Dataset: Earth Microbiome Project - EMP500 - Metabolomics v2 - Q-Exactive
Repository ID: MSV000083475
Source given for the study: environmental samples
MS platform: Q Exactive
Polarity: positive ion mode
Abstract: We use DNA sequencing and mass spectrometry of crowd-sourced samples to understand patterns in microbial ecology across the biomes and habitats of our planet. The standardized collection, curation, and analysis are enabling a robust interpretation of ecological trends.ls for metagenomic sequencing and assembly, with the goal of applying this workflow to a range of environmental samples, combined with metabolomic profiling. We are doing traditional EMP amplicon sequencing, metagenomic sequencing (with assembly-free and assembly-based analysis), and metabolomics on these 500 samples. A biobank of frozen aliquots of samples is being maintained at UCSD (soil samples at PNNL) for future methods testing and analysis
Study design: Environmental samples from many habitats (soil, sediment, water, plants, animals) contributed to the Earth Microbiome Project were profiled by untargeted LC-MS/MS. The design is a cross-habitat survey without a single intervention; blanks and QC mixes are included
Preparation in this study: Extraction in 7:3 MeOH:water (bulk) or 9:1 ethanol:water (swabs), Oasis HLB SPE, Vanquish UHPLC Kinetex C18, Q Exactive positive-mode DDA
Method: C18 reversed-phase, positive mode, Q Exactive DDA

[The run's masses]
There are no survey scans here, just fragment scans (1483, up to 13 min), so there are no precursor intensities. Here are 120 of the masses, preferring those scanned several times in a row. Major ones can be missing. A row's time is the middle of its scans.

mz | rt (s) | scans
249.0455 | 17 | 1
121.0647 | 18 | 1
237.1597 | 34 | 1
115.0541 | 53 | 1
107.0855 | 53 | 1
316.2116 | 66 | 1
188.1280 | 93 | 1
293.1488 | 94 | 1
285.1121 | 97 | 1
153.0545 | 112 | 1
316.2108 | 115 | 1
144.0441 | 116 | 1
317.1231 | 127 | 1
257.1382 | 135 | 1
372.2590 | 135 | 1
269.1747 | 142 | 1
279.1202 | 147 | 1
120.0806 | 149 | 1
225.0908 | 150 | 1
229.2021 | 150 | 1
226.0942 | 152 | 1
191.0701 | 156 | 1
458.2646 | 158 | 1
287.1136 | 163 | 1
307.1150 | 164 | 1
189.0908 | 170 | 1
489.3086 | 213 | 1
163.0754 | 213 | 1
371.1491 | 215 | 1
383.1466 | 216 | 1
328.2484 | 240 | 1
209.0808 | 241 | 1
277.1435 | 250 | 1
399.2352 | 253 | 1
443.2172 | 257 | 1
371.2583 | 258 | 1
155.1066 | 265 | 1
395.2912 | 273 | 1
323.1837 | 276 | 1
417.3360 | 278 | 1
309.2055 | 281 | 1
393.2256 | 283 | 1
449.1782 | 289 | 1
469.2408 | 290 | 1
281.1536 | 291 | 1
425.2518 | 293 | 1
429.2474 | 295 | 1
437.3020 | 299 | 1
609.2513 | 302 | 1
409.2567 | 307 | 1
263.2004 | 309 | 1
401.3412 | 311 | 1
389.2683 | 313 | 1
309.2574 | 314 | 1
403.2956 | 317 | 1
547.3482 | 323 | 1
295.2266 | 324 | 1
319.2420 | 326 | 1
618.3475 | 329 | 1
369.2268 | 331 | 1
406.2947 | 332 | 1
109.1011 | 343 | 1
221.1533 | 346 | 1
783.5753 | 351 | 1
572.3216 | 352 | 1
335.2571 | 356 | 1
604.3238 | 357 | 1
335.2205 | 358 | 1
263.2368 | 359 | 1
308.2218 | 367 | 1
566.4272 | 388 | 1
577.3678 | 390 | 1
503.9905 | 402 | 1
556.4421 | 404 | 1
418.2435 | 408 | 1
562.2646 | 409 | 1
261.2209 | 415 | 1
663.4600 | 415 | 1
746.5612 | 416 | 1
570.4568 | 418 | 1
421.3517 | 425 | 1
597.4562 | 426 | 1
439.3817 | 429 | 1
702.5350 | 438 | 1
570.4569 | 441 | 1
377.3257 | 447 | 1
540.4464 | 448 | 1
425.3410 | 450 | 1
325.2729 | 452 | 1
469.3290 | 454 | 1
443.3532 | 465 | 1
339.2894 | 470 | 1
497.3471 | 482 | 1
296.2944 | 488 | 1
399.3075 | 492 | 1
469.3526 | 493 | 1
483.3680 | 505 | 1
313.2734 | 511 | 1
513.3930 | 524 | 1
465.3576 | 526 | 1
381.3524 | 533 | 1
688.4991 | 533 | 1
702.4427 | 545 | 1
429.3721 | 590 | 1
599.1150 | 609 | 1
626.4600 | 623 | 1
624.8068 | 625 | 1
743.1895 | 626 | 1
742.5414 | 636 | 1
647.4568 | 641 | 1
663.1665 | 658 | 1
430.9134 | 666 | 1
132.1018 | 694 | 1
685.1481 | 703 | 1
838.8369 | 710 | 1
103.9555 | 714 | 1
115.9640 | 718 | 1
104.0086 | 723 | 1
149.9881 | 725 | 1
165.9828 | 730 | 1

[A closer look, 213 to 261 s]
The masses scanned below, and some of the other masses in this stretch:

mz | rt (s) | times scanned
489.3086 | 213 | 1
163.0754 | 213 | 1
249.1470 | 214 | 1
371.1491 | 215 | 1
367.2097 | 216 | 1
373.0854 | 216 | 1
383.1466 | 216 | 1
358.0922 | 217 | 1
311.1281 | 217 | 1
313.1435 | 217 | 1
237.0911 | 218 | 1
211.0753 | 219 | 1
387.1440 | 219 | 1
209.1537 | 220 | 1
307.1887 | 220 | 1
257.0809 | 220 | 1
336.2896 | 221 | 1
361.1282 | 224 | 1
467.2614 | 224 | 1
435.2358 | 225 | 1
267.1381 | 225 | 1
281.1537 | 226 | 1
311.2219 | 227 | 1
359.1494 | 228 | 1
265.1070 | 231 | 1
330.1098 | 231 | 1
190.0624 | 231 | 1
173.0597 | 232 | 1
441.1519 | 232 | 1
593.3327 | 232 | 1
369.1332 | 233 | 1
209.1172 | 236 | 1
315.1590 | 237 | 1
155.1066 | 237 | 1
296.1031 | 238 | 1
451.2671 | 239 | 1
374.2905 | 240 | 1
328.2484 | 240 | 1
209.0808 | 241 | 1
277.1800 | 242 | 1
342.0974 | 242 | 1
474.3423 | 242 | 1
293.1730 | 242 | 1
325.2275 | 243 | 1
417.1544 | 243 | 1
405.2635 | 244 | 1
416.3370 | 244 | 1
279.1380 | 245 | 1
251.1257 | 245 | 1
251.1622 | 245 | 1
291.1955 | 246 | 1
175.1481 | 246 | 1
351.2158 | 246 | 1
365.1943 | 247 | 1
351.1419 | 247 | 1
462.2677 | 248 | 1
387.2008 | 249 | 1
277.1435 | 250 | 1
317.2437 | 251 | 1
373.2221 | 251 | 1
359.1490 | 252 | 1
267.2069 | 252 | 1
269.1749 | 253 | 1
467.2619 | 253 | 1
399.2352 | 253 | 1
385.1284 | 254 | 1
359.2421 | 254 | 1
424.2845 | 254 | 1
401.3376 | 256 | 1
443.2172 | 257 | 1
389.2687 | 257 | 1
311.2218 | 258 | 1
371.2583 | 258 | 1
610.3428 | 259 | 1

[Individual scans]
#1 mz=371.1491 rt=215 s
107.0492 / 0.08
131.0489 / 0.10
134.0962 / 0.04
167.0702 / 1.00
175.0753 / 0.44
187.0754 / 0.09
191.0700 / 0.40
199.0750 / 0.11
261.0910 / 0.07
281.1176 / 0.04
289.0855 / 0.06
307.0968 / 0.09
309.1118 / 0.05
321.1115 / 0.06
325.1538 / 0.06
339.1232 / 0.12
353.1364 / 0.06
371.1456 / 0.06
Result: Best ion formula, uncertain: C21H23O6+. Estimated probability 0.81.
Structure candidates for C21H24O7 [M+H-H2O]+, most likely first: Simulanol, COc1cc(C2Oc3c(OC)cc(C=CCO)cc3C2CO)cc(OC)c1O (11%); not listed (89%)
Peaks: 107.0492 = C7H7O+; 131.0489 = C9H7O+; 167.0702 = C9H11O3+; 175.0753 = C11H11O2+; 187.0754 = C12H11O2+; 191.0700 = C11H11O3+; 199.0750 = C13H11O2+; 261.0910 = C18H13O2+; 281.1176 = C18H17O3+ (loss of C3H6O3); 289.0855 = C19H13O3+; 307.0968 = C19H15O4+; 309.1118 = C19H17O4+ (loss of C2H6O2); 321.1115 = C20H17O4+; 339.1232 = C20H19O5+ (loss of CH4O); 371.1456 = precursor

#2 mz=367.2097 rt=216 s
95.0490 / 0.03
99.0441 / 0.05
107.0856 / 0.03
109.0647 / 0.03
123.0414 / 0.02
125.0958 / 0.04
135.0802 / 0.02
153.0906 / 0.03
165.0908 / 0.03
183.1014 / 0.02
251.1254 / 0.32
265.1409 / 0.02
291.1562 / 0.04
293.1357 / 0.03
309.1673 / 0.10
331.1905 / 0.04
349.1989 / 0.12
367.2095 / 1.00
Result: Reads as magnesium adduct ion (MgC16H36O5Cl+). Estimated probability 0.67.

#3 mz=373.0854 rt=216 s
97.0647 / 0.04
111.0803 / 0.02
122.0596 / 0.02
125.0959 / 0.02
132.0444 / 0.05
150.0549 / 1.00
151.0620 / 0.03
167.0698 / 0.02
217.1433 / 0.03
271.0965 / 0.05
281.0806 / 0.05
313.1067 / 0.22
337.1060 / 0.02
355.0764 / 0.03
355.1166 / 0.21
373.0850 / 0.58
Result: [M+H]+ of C18H16N2O5S, probably O=C1NC(=O)C(Cc2ccc(OCCc3ccc(C(=O)O)cn3)cc2)S1. Estimated probability 0.72.
Structure candidates for C18H16N2O5S [M+H]+, most likely first: O=C1NC(=O)C(Cc2ccc(OCCc3ccc(C(=O)O)cn3)cc2)S1 (72%); not listed (28%)
Peaks: 97.0647 = C6H9O+; 132.0444 = C8H6NO+; 150.0549 = C8H8NO2+; 271.0965 = C16H15O4+; 281.0806 = C17H13O4+ (loss of CH4N2OS); 313.1067 = C18H17O5+ (loss of N2S); 373.0850 = precursor

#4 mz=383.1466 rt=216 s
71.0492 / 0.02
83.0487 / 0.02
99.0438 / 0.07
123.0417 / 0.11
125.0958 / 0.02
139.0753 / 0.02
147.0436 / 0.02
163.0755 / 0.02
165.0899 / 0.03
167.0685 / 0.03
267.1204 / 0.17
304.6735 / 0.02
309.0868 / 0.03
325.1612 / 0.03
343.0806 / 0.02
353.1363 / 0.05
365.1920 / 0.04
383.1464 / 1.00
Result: Best ion formula, uncertain: C20H24NaO6+. Estimated probability 0.55.
Peaks: 71.0492 = C4H7O+; 83.0487 = C5H7O+; 99.0438 = C5H7O2+; 123.0417 = C5H8NaO2+; 125.0958 = C8H13O+; 139.0753 = C8H11O2+; 147.0436 = C9H7O2+; 163.0755 = C10H11O2+; 167.0685 = C7H12NaO3+; 267.1204 = C12H20NaO5+; 353.1363 = C19H22NaO5+ (loss of CH2O); 383.1464 = precursor

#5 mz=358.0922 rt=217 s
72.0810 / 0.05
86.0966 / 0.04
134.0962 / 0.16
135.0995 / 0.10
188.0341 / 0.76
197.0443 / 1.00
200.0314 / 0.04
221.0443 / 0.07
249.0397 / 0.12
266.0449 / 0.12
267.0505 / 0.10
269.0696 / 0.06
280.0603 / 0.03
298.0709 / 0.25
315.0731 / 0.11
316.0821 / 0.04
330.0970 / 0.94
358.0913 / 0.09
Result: Likely formula C18H15NO7 ([M+H]+, ion C18H16NO7+). Estimated probability 0.78.
Peaks: 188.0341 = C10H6NO3+; 197.0443 = C9H9O5+; 221.0443 = C11H9O5+; 249.0397 = C12H9O6+; 266.0449 = C15H8NO4+ (loss of C3H8O3); 267.0505 = C12H11O7+ (loss of C6H5N); 298.0709 = C16H12NO5+ (loss of C2H4O2); 315.0731 = C16H13NO6+•; 316.0821 = C16H14NO6+ (loss of C2H2O); 330.0970 = C17H16NO6+ (loss of CO); 358.0913 = precursor

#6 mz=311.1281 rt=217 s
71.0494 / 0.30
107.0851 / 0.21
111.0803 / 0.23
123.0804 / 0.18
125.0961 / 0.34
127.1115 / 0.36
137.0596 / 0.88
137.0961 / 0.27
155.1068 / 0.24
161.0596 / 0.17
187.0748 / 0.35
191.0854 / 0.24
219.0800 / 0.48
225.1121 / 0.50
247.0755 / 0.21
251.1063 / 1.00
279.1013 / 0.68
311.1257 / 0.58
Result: Mass differences fit CH4O to 279.1013, C2H4O2 to 251.1063. Candidate ion formulas, none certain: C19H19O4+ 0.71. If C19H19O4+: fragments: 279.1013 C18H15O3+, 251.1063 C17H15O2+, 247.0755 C17H11O2+, 219.0800 C16H11O+, 191.0854 C15H11+, 187.0748 C12H11O2+, 161.0596 C10H9O2+, 137.0961 C9H13O+, 137.0596 C8H9O2+, 125.0961 C8H13O+, 123.0804 C8H11O+, 111.0803 C7H11O+, 107.0851 C8H11+, 71.0494 C4H7O+.

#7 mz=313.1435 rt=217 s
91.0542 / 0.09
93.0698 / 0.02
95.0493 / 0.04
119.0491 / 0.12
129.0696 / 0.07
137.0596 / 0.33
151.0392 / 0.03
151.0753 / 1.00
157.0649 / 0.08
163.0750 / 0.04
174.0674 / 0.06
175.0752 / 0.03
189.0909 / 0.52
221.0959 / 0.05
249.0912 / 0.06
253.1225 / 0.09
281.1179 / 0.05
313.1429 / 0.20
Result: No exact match. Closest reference: 1-(4-hydroxy-3-methoxyphenyl)-6-methoxy-2,3-dimethyl-3,4-dihydro-1H-naphthalene-2,7-diol, COc1cc(C2c3cc(O)c(OC)cc3CC(C)C2(C)O)ccc1O ([M+H-H2O]+ 327.1591), shifted by -14.0157 (-CH2). 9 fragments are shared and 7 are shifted. That gives C19H21O4+. Treat the relationship as a lead only.
Peaks: 91.0542 = C7H7+; 119.0491 = C8H7O+; 129.0696 = C10H9+; 137.0596 = C8H9O2+; 151.0753 = C9H11O2+; 157.0649 = C11H9O+; 175.0752 = C11H11O2+; 189.0909 = C12H13O2+; 281.1179 = C18H17O3+ (loss of CH4O); 313.1429 = precursor

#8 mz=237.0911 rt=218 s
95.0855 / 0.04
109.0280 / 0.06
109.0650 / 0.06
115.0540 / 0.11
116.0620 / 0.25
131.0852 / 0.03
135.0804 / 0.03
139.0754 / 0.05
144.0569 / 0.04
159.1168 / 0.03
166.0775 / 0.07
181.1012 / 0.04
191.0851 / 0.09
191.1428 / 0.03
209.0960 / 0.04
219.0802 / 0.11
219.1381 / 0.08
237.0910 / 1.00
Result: The ion is best explained as C16H13O2+.
Peaks: 109.0280 = C6H5O2+; 115.0540 = C9H7+; 116.0620 = C9H8+•; 144.0569 = C10H8O+•; 166.0775 = C13H10+•; 181.1012 = C14H13+ (loss of C2O2); 191.0851 = C15H11+ (loss of CH2O2); 209.0960 = C15H13O+ (loss of CO); 219.0802 = C16H11O+ (loss of H2O); 237.0910 = precursor

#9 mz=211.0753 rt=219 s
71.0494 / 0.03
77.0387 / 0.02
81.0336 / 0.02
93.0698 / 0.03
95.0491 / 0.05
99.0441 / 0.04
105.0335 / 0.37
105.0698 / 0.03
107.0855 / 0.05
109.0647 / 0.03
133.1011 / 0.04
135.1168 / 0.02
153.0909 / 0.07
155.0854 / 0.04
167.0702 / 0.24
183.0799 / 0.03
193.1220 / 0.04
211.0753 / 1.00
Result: Likely formula C14H10O2 ([M+H]+, ion C14H11O2+).

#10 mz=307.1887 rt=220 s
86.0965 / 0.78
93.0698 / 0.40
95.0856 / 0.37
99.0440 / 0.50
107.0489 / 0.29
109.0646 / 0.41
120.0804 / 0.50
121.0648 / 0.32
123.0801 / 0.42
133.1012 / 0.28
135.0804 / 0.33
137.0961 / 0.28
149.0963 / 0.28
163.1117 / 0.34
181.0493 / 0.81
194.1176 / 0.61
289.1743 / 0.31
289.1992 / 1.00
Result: Small ions: 163.1117 C11H15O+, 149.0963 C10H13O+, 137.0961 C9H13O+, 135.0804 C9H11O+, 133.1012 C10H13+, 123.0801 C8H11O+, 121.0648 C8H9O+, 120.0804 C8H10N+, 109.0646 C7H9O+, 107.0489 C7H7O+, 99.0440 C5H7O2+, 95.0856 C7H11+, 93.0698 C7H9+, 86.0965 C5H12N+. Often a marker: 120.0804 (phenylalanine immonium), 86.0965 (leucine or isoleucine immonium); isomers are possible.

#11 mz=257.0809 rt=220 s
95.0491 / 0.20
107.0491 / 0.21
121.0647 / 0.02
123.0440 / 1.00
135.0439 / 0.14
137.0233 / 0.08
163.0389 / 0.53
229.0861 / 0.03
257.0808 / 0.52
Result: Dihydrodaidzein, C15H12O4, [M+H]+, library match (level 2). SMILES O=C1c2ccc(O)cc2OCC1c1ccc(O)cc1. Belongs to Isoflavonoids.
Peaks: 95.0491 = C6H7O+; 107.0491 = C7H7O+; 121.0647 = C8H9O+; 123.0440 = C7H7O2+; 135.0439 = C8H7O2+; 137.0233 = C7H5O3+; 163.0389 = C9H7O3+ (loss of C6H6O); 229.0861 = C14H13O3+ (loss of CO); 257.0808 = precursor

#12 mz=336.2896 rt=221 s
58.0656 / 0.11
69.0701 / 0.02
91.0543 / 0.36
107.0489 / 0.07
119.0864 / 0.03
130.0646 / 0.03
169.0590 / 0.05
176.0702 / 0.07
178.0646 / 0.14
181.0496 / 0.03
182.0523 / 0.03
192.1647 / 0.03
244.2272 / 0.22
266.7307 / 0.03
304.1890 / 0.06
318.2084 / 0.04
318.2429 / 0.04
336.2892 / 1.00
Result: Ion formula C21H38NO2+; adduct and structure open. Estimated probability 0.98.
Peaks: 58.0656 = C3H8N+; 69.0701 = C5H9+; 91.0543 = C7H7+; 107.0489 = C7H7O+; 119.0864 = C9H11+; 130.0646 = C9H8N+; 244.2272 = C14H30NO2+ (loss of C7H8); 336.2892 = precursor

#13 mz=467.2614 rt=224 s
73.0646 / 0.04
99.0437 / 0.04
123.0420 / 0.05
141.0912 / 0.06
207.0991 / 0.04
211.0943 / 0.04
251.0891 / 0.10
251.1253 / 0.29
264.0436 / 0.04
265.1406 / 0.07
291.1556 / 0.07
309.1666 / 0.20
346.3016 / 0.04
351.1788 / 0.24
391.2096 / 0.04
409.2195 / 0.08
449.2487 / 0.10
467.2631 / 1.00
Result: Likely formula C23H40O8 ([M+Na]+, ion C23H40NaO8+). Estimated probability 0.93.
Peaks: 73.0646 = C4H9O+; 99.0437 = C5H7O2+; 123.0420 = C5H8NaO2+; 141.0912 = C8H13O2+; 207.0991 = C10H16NaO3+; 211.0943 = C9H16NaO4+; 251.0891 = C11H16NaO5+; 251.1253 = C12H20NaO4+; 265.1406 = C13H22NaO4+; 291.1556 = C15H24NaO4+; 309.1666 = C15H26NaO5+; 351.1788 = C17H28NaO6+; 391.2096 = C20H32NaO6+ (loss of C3H8O2); 409.2195 = C20H34NaO7+ (loss of C3H6O); 467.2631 = precursor

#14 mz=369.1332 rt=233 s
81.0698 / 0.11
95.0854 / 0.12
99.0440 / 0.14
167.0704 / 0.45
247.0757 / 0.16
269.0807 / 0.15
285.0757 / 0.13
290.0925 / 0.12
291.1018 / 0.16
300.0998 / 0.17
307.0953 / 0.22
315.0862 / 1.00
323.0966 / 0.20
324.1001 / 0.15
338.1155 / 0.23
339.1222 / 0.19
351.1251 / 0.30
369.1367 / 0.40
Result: Ion formula C21H21O6+; adduct and structure open. Estimated probability 0.99.
Peaks: 81.0698 = C6H9+; 95.0854 = C7H11+; 99.0440 = C5H7O2+; 167.0704 = C9H11O3+; 247.0757 = C17H11O2+; 269.0807 = C16H13O4+; 285.0757 = C16H13O5+ (loss of C5H8O); 291.1018 = C19H15O3+ (loss of C2H6O3); 300.0998 = C17H16O5+•; 307.0953 = C19H15O4+ (loss of C2H6O2); 315.0862 = C17H15O6+ (loss of C4H6); 324.1001 = C19H16O5+•; 338.1155 = C20H18O5+•; 339.1222 = C20H19O5+ (loss of CH2O); 369.1367 = precursor

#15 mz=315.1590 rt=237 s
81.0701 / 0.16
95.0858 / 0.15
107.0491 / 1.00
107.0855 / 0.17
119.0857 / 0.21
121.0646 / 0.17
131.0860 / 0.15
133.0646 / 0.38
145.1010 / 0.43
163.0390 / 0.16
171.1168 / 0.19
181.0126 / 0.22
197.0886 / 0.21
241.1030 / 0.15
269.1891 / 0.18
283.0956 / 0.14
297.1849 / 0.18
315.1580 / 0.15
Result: Ion formula C19H23O4+; adduct and structure open. Estimated probability 0.99.
Peaks: 81.0701 = C6H9+; 95.0858 = C7H11+; 107.0491 = C7H7O+; 107.0855 = C8H11+; 119.0857 = C9H11+; 121.0646 = C8H9O+; 131.0860 = C10H11+; 133.0646 = C9H9O+; 145.1010 = C11H13+; 163.0390 = C9H7O3+; 171.1168 = C13H15+; 315.1580 = precursor

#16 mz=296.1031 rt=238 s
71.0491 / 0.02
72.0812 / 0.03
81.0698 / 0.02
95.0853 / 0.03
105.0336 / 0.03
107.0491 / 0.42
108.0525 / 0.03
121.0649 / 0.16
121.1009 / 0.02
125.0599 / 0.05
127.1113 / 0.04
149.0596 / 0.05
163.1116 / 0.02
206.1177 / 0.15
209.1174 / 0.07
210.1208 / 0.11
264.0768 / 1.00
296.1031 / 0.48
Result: [M+H]+ of C16H13N3O3, probably Mebendazole, COC(=O)Nc1nc2ccc(C(=O)c3ccccc3)cc2[nH]1. Estimated probability 0.79.
Structure candidates for C16H13N3O3 [M+H]+, most likely first: Mebendazole, COC(=O)Nc1nc2ccc(C(=O)c3ccccc3)cc2[nH]1 (79%); COC(=O)c1cccc2c1NC(=O)C2=NNc1ccccc1 (4%); not listed (17%)
Peaks: 107.0491 = C7H7O+; 121.0649 = C8H9O+; 125.0599 = C7H9O2+; 149.0596 = C9H9O2+; 264.0768 = C15H10N3O2+ (loss of CH4O); 296.1031 = precursor

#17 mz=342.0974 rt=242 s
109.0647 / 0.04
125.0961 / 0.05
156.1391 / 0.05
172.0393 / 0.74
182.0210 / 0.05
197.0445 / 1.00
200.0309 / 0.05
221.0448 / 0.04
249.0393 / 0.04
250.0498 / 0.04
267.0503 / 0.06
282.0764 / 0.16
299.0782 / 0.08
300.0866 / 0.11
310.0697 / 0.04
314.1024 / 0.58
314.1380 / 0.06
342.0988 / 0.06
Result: Likely formula C18H15NO6 ([M+H]+, ion C18H16NO6+). Estimated probability 0.82.
Peaks: 172.0393 = C10H6NO2+; 197.0445 = C9H9O5+; 249.0393 = C12H9O6+ (loss of C6H7N); 250.0498 = C15H8NO3+ (loss of C3H8O3); 282.0764 = C16H12NO4+ (loss of C2H4O2); 300.0866 = C16H14NO5+ (loss of C2H2O); 314.1024 = C17H16NO5+ (loss of CO); 342.0988 = precursor

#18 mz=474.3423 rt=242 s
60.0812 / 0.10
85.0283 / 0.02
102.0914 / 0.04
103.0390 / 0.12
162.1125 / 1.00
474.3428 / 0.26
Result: Level 4: C25H48NO7+.
Peaks: 60.0812 = C3H10N+; 103.0390 = C4H7O3+; 162.1125 = C7H16NO3+; 474.3428 = precursor

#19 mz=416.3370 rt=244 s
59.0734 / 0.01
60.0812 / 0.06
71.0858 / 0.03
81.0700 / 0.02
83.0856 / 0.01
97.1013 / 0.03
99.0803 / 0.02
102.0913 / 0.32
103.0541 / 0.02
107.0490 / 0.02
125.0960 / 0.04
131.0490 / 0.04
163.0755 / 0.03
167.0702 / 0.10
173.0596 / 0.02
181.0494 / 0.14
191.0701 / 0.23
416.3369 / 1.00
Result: Best ion formula, uncertain: C23H46NO5+. A better scan would help confirm this. Estimated probability 0.72.
Peaks: 60.0812 = C3H10N+; 71.0858 = C5H11+; 81.0700 = C6H9+; 83.0856 = C6H11+; 97.1013 = C7H13+; 99.0803 = C6H11O+; 102.0913 = C5H12NO+; 103.0541 = C8H7+; 107.0490 = C7H7O+; 125.0960 = C8H13O+; 131.0490 = C9H7O+; 163.0755 = C10H11O2+; 167.0702 = C9H11O3+; 416.3369 = precursor

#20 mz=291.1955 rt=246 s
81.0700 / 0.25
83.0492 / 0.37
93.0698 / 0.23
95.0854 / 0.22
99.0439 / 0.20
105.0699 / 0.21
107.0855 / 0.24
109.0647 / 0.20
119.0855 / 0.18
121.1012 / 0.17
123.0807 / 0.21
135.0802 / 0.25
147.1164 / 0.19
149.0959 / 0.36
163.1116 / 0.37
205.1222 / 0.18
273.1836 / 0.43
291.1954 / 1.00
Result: Ion formula C18H27O3+; adduct and structure open. Estimated probability 1.00.
Peaks: 81.0700 = C6H9+; 83.0492 = C5H7O+; 93.0698 = C7H9+; 95.0854 = C7H11+; 99.0439 = C5H7O2+; 105.0699 = C8H9+; 107.0855 = C8H11+; 109.0647 = C7H9O+; 119.0855 = C9H11+; 121.1012 = C9H13+; 123.0807 = C8H11O+; 135.0802 = C9H11O+; 147.1164 = C11H15+; 149.0959 = C10H13O+; 163.1116 = C11H15O+; 205.1222 = C13H17O2+ (loss of C5H10O); 291.1954 = precursor

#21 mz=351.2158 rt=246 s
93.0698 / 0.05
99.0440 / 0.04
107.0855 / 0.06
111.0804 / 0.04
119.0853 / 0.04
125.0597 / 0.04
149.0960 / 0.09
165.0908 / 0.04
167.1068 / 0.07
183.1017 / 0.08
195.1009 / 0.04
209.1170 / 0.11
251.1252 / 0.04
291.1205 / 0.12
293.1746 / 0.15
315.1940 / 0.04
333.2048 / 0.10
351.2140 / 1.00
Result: Mass differences fit H2O to 333.2048, 2 H2O to 315.1940. Small ions: 167.1068 C10H15O2+, 149.0960 C10H13O+, 125.0597 C7H9O2+, 119.0853 C9H11+, 111.0804 C7H11O+, 107.0855 C8H11+, 99.0440 C5H7O2+, 93.0698 C7H9+.

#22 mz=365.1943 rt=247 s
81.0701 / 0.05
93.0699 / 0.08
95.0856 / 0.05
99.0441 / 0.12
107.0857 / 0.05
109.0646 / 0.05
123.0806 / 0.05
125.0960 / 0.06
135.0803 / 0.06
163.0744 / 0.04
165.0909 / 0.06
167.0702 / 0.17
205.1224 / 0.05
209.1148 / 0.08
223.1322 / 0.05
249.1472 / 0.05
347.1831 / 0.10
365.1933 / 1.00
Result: Mass differences fit H2O to 347.1831. Small ions: 135.0803 C9H11O+, 125.0960 C8H13O+, 123.0806 C8H11O+, 109.0646 C7H9O+, 107.0857 C8H11+, 99.0441 C5H7O2+, 95.0856 C7H11+, 93.0699 C7H9+, 81.0701 C6H9+. Candidate ion formulas, none certain: C18H30NaO6+ 0.25.

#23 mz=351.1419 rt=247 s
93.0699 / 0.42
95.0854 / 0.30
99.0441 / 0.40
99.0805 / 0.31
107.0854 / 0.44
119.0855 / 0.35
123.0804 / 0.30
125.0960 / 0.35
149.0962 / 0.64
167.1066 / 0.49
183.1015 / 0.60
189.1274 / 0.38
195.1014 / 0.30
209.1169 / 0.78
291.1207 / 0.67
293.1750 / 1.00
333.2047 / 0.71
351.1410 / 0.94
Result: Likely formula C16H24O7 ([M+Na]+, ion C16H24NaO7+). Estimated probability 0.81.
Peaks: 93.0699 = C7H9+; 95.0854 = C7H11+; 99.0441 = C5H7O2+; 99.0805 = C6H11O+; 107.0854 = C8H11+; 119.0855 = C9H11+; 123.0804 = C8H11O+; 125.0960 = C8H13O+; 149.0962 = C10H13O+; 167.1066 = C10H15O2+; 183.1015 = C10H15O3+; 189.1274 = C13H17O+; 195.1014 = C11H15O3+; 209.1169 = C12H17O3+; 291.1207 = C14H20NaO5+ (loss of C2H4O2); 351.1410 = precursor

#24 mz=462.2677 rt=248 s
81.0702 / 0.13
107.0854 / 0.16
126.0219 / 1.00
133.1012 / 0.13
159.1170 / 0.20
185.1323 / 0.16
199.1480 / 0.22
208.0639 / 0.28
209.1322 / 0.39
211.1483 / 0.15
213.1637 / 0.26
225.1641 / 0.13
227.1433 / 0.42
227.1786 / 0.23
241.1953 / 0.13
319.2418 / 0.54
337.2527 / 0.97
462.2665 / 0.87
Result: Best ion formula, uncertain: C26H40NO4S+. Estimated probability 0.64.
Peaks: 81.0702 = C6H9+; 107.0854 = C8H11+; 126.0219 = C2H8NO3S+; 133.1012 = C10H13+; 159.1170 = C12H15+; 185.1323 = C14H17+; 199.1480 = C15H19+; 208.0639 = C7H14NO4S+; 209.1322 = C16H17+; 211.1483 = C16H19+; 213.1637 = C16H21+; 225.1641 = C17H21+; 227.1433 = C16H19O+; 227.1786 = C17H23+; 241.1953 = C18H25+; 319.2418 = C24H31+; 337.2527 = C24H33O+; 462.2665 = precursor

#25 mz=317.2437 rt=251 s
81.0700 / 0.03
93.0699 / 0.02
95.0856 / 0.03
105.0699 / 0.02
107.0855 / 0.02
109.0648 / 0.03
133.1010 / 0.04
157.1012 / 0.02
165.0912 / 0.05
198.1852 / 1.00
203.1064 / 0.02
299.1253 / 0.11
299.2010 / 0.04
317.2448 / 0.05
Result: Likely formula C16H32N2O4 ([M+H]+, ion C16H33N2O4+). Estimated probability 0.86. Likely class: Carboxylic acids and derivatives. A better scan would help confirm this.
Structure candidates for C16H32N2O4 [M+H]+, most likely first: 2-[2-(decanoylamino)ethyl-(2-hydroxyethyl)amino]acetic acid, CCCCCCCCCC(=O)NCCN(CCO)CC(=O)O (45%); not listed (55%)
Peaks: 133.1010 = C10H13+; 165.0912 = C10H13O2+; 198.1852 = C12H24NO+; 317.2448 = precursor

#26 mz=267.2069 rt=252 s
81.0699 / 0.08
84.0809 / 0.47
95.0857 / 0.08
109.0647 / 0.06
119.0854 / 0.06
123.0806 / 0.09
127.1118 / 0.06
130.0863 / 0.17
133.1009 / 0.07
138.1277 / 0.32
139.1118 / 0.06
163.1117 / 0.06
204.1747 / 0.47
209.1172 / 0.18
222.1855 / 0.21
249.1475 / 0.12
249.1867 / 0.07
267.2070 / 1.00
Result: [M+H]+ of C15H26N2O2; best candidate, uncertain: 2-amino-6-(2-pentylpyrrol-1-yl)hexanoic acid, CCCCCc1cccn1CCCCC(N)C(=O)O. Estimated probability 0.57. Likely class: Carboxylic acids and derivatives. A better scan would help confirm this.
Structure candidates for C15H26N2O2 [M+H]+, most likely first: 2-amino-6-(2-pentylpyrrol-1-yl)hexanoic acid, CCCCCc1cccn1CCCCC(N)C(=O)O (57%); CCCC=CCC=CC=NCCCCC(N)C(=O)O (in silico) (3%); not listed (40%)
Peaks: 81.0699 = C6H9+; 84.0809 = C5H10N+; 95.0857 = C7H11+; 109.0647 = C7H9O+; 119.0854 = C9H11+; 123.0806 = C8H11O+; 127.1118 = C8H15O+; 130.0863 = C6H12NO2+; 133.1009 = C10H13+; 138.1277 = C9H16N+; 139.1118 = C9H15O+; 163.1117 = C11H15O+; 204.1747 = C14H22N+ (loss of CH5NO2); 222.1855 = C14H24NO+ (loss of CH3NO); 267.2070 = precursor

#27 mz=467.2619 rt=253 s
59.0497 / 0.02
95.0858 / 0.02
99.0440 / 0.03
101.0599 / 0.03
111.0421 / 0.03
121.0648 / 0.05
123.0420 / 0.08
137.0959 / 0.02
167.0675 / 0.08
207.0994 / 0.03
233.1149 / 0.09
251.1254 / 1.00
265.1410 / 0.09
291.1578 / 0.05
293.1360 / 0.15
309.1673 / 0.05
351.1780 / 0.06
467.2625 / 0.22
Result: Best ion formula, uncertain: C23H40NaO8+. Estimated probability 0.70.
Peaks: 121.0648 = C8H9O+; 123.0420 = C5H8NaO2+; 167.0675 = C7H12NaO3+; 233.1149 = C12H18NaO3+; 251.1254 = C12H20NaO4+; 265.1410 = C13H22NaO4+; 293.1360 = C14H22NaO5+; 309.1673 = C15H26NaO5+; 351.1780 = C17H28NaO6+; 467.2625 = precursor

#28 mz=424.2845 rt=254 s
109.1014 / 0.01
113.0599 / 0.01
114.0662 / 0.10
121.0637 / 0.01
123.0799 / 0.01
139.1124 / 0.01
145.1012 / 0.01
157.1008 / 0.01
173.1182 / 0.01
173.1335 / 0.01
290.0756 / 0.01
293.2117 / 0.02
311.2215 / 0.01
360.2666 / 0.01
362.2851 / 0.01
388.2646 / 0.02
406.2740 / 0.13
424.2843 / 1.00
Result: Best ion formula, uncertain: C27H38NO3+. Estimated probability 0.75.
Structure candidates for C27H37NO3 [M+H]+, most likely first: CC1c2ccc3c(c2C2(O)CC4CCC1N2C4)CC1C3CC(O)C2CC(O)CCC21C (13%); not listed (87%)
Peaks: 109.1014 = C8H13+; 113.0599 = C6H9O2+; 123.0799 = C8H11O+; 139.1124 = C9H15O+; 145.1012 = C11H13+; 157.1008 = C12H13+; 293.2117 = C18H29O3+; 360.2666 = C23H36O3+•; 362.2851 = C26H36N+ (loss of CH2O3); 388.2646 = C27H34NO+ (loss of 2 H2O); 406.2740 = C27H36NO2+ (loss of H2O); 424.2843 = precursor

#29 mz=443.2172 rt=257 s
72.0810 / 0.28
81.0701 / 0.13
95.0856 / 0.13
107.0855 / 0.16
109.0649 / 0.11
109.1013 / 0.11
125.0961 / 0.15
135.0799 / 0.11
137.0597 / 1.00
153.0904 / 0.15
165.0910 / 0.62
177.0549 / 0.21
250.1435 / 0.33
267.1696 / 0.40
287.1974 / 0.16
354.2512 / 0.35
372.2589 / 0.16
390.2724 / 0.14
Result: Small ions: 165.0910 C10H13O2+, 137.0597 C8H9O2+, 135.0799 C9H11O+, 125.0961 C8H13O+, 109.1013 C8H13+, 109.0649 C7H9O+, 107.0855 C8H11+, 95.0856 C7H11+, 81.0701 C6H9+, 72.0810 C4H10N+. Candidate ion formulas, none certain: C24H31N2O6+ 0.46.

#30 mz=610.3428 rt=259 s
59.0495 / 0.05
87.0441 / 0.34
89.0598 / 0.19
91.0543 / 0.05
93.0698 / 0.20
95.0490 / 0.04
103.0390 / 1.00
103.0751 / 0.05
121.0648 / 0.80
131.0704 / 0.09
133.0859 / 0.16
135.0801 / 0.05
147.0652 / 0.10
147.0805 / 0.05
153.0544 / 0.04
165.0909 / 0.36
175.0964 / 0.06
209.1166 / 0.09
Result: [M+NH4]+ of C28H48O13, probably O=C(O)COCCOCCOCCOCCOCCOCCOCCOCCOCCOCCOc1ccccc1. Estimated probability 0.72. Likely class: Phenol ethers.
Structure candidates for C28H48O13 [M+NH4]+, most likely first: O=C(O)COCCOCCOCCOCCOCCOCCOCCOCCOCCOCCOc1ccccc1 (72%); not listed (28%)
Peaks: 59.0495 = C3H7O+; 87.0441 = C4H7O2+; 89.0598 = C4H9O2+; 91.0543 = C7H7+; 93.0698 = C7H9+; 103.0390 = C4H7O3+; 103.0751 = C5H11O2+; 121.0648 = C8H9O+; 131.0704 = C6H11O3+; 133.0859 = C6H13O3+; 135.0801 = C9H11O+; 147.0652 = C6H11O4+; 147.0805 = C10H11O+; 165.0909 = C10H13O2+; 175.0964 = C8H15O4+; 209.1166 = C12H17O3+

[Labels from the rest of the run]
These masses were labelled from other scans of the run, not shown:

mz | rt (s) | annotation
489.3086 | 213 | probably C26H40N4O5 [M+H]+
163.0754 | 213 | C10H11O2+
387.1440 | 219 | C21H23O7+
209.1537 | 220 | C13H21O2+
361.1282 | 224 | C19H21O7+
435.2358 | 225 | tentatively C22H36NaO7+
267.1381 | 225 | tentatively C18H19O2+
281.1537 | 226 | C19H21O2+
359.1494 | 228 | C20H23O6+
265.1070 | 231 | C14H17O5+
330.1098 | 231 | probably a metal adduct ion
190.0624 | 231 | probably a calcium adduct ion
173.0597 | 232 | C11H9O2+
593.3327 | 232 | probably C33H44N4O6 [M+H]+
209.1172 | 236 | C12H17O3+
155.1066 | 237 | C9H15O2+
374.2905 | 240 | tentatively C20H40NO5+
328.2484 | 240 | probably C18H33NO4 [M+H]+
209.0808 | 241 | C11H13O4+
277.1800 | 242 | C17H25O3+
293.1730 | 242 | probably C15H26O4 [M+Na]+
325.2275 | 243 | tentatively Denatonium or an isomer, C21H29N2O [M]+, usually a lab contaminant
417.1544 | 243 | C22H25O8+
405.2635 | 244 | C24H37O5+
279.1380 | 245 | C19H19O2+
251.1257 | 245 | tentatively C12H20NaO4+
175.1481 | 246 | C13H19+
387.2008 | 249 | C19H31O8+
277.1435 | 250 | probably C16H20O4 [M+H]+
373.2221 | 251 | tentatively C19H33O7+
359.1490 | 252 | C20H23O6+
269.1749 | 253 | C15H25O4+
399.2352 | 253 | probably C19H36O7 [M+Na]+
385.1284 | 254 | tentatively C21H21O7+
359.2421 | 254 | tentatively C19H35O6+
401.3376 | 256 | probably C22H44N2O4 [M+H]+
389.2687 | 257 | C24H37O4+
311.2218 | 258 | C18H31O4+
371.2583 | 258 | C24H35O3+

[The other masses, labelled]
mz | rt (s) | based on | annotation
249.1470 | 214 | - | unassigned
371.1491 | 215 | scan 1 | tentatively C21H23O6+
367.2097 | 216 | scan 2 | probably a magnesium adduct ion
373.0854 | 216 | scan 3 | likely O=C1NC(=O)C(Cc2ccc(OCCc3ccc(C(=O)O)cn3)cc2)S1, C18H16N2O5S [M+H]+
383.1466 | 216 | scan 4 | tentatively C20H24NaO6+
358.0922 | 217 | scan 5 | probably C18H15NO7 [M+H]+
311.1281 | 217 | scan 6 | unassigned
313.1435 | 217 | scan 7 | C19H21O4+
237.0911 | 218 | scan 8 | C16H13O2+
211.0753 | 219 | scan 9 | probably C14H10O2 [M+H]+
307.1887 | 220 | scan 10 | unassigned
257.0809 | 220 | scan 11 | putatively Dihydrodaidzein, C15H12O4 [M+H]+
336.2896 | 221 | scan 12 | C21H38NO2+
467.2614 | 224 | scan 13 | probably C23H40O8 [M+Na]+
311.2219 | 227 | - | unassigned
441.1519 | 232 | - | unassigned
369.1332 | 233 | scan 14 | C21H21O6+
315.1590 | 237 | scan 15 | C19H23O4+
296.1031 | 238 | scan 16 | likely Mebendazole, C16H13N3O3 [M+H]+
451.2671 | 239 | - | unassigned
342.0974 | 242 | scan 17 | probably C18H15NO6 [M+H]+
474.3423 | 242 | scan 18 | C25H48NO7+
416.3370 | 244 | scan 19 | tentatively C23H46NO5+
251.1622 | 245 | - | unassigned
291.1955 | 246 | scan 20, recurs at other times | C18H27O3+ (perhaps background, or a peak's tail)
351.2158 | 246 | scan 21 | unassigned
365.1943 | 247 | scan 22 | unassigned
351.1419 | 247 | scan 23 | probably C16H24O7 [M+Na]+
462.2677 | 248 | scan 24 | tentatively C26H40NO4S+
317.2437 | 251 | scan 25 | probably C16H32N2O4 [M+H]+
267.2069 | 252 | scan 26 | tentatively 2-amino-6-(2-pentylpyrrol-1-yl)hexanoic acid, C15H26N2O2 [M+H]+
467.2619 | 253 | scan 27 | tentatively C23H40NaO8+
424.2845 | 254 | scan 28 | tentatively C27H38NO3+
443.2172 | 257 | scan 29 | unassigned
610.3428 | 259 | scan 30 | likely O=C(O)COCCOCCOCCOCCOCCOCCOCCOCCOCCOCCOc1ccccc1, C28H48O13 [M+NH4]+, usually a lab contaminant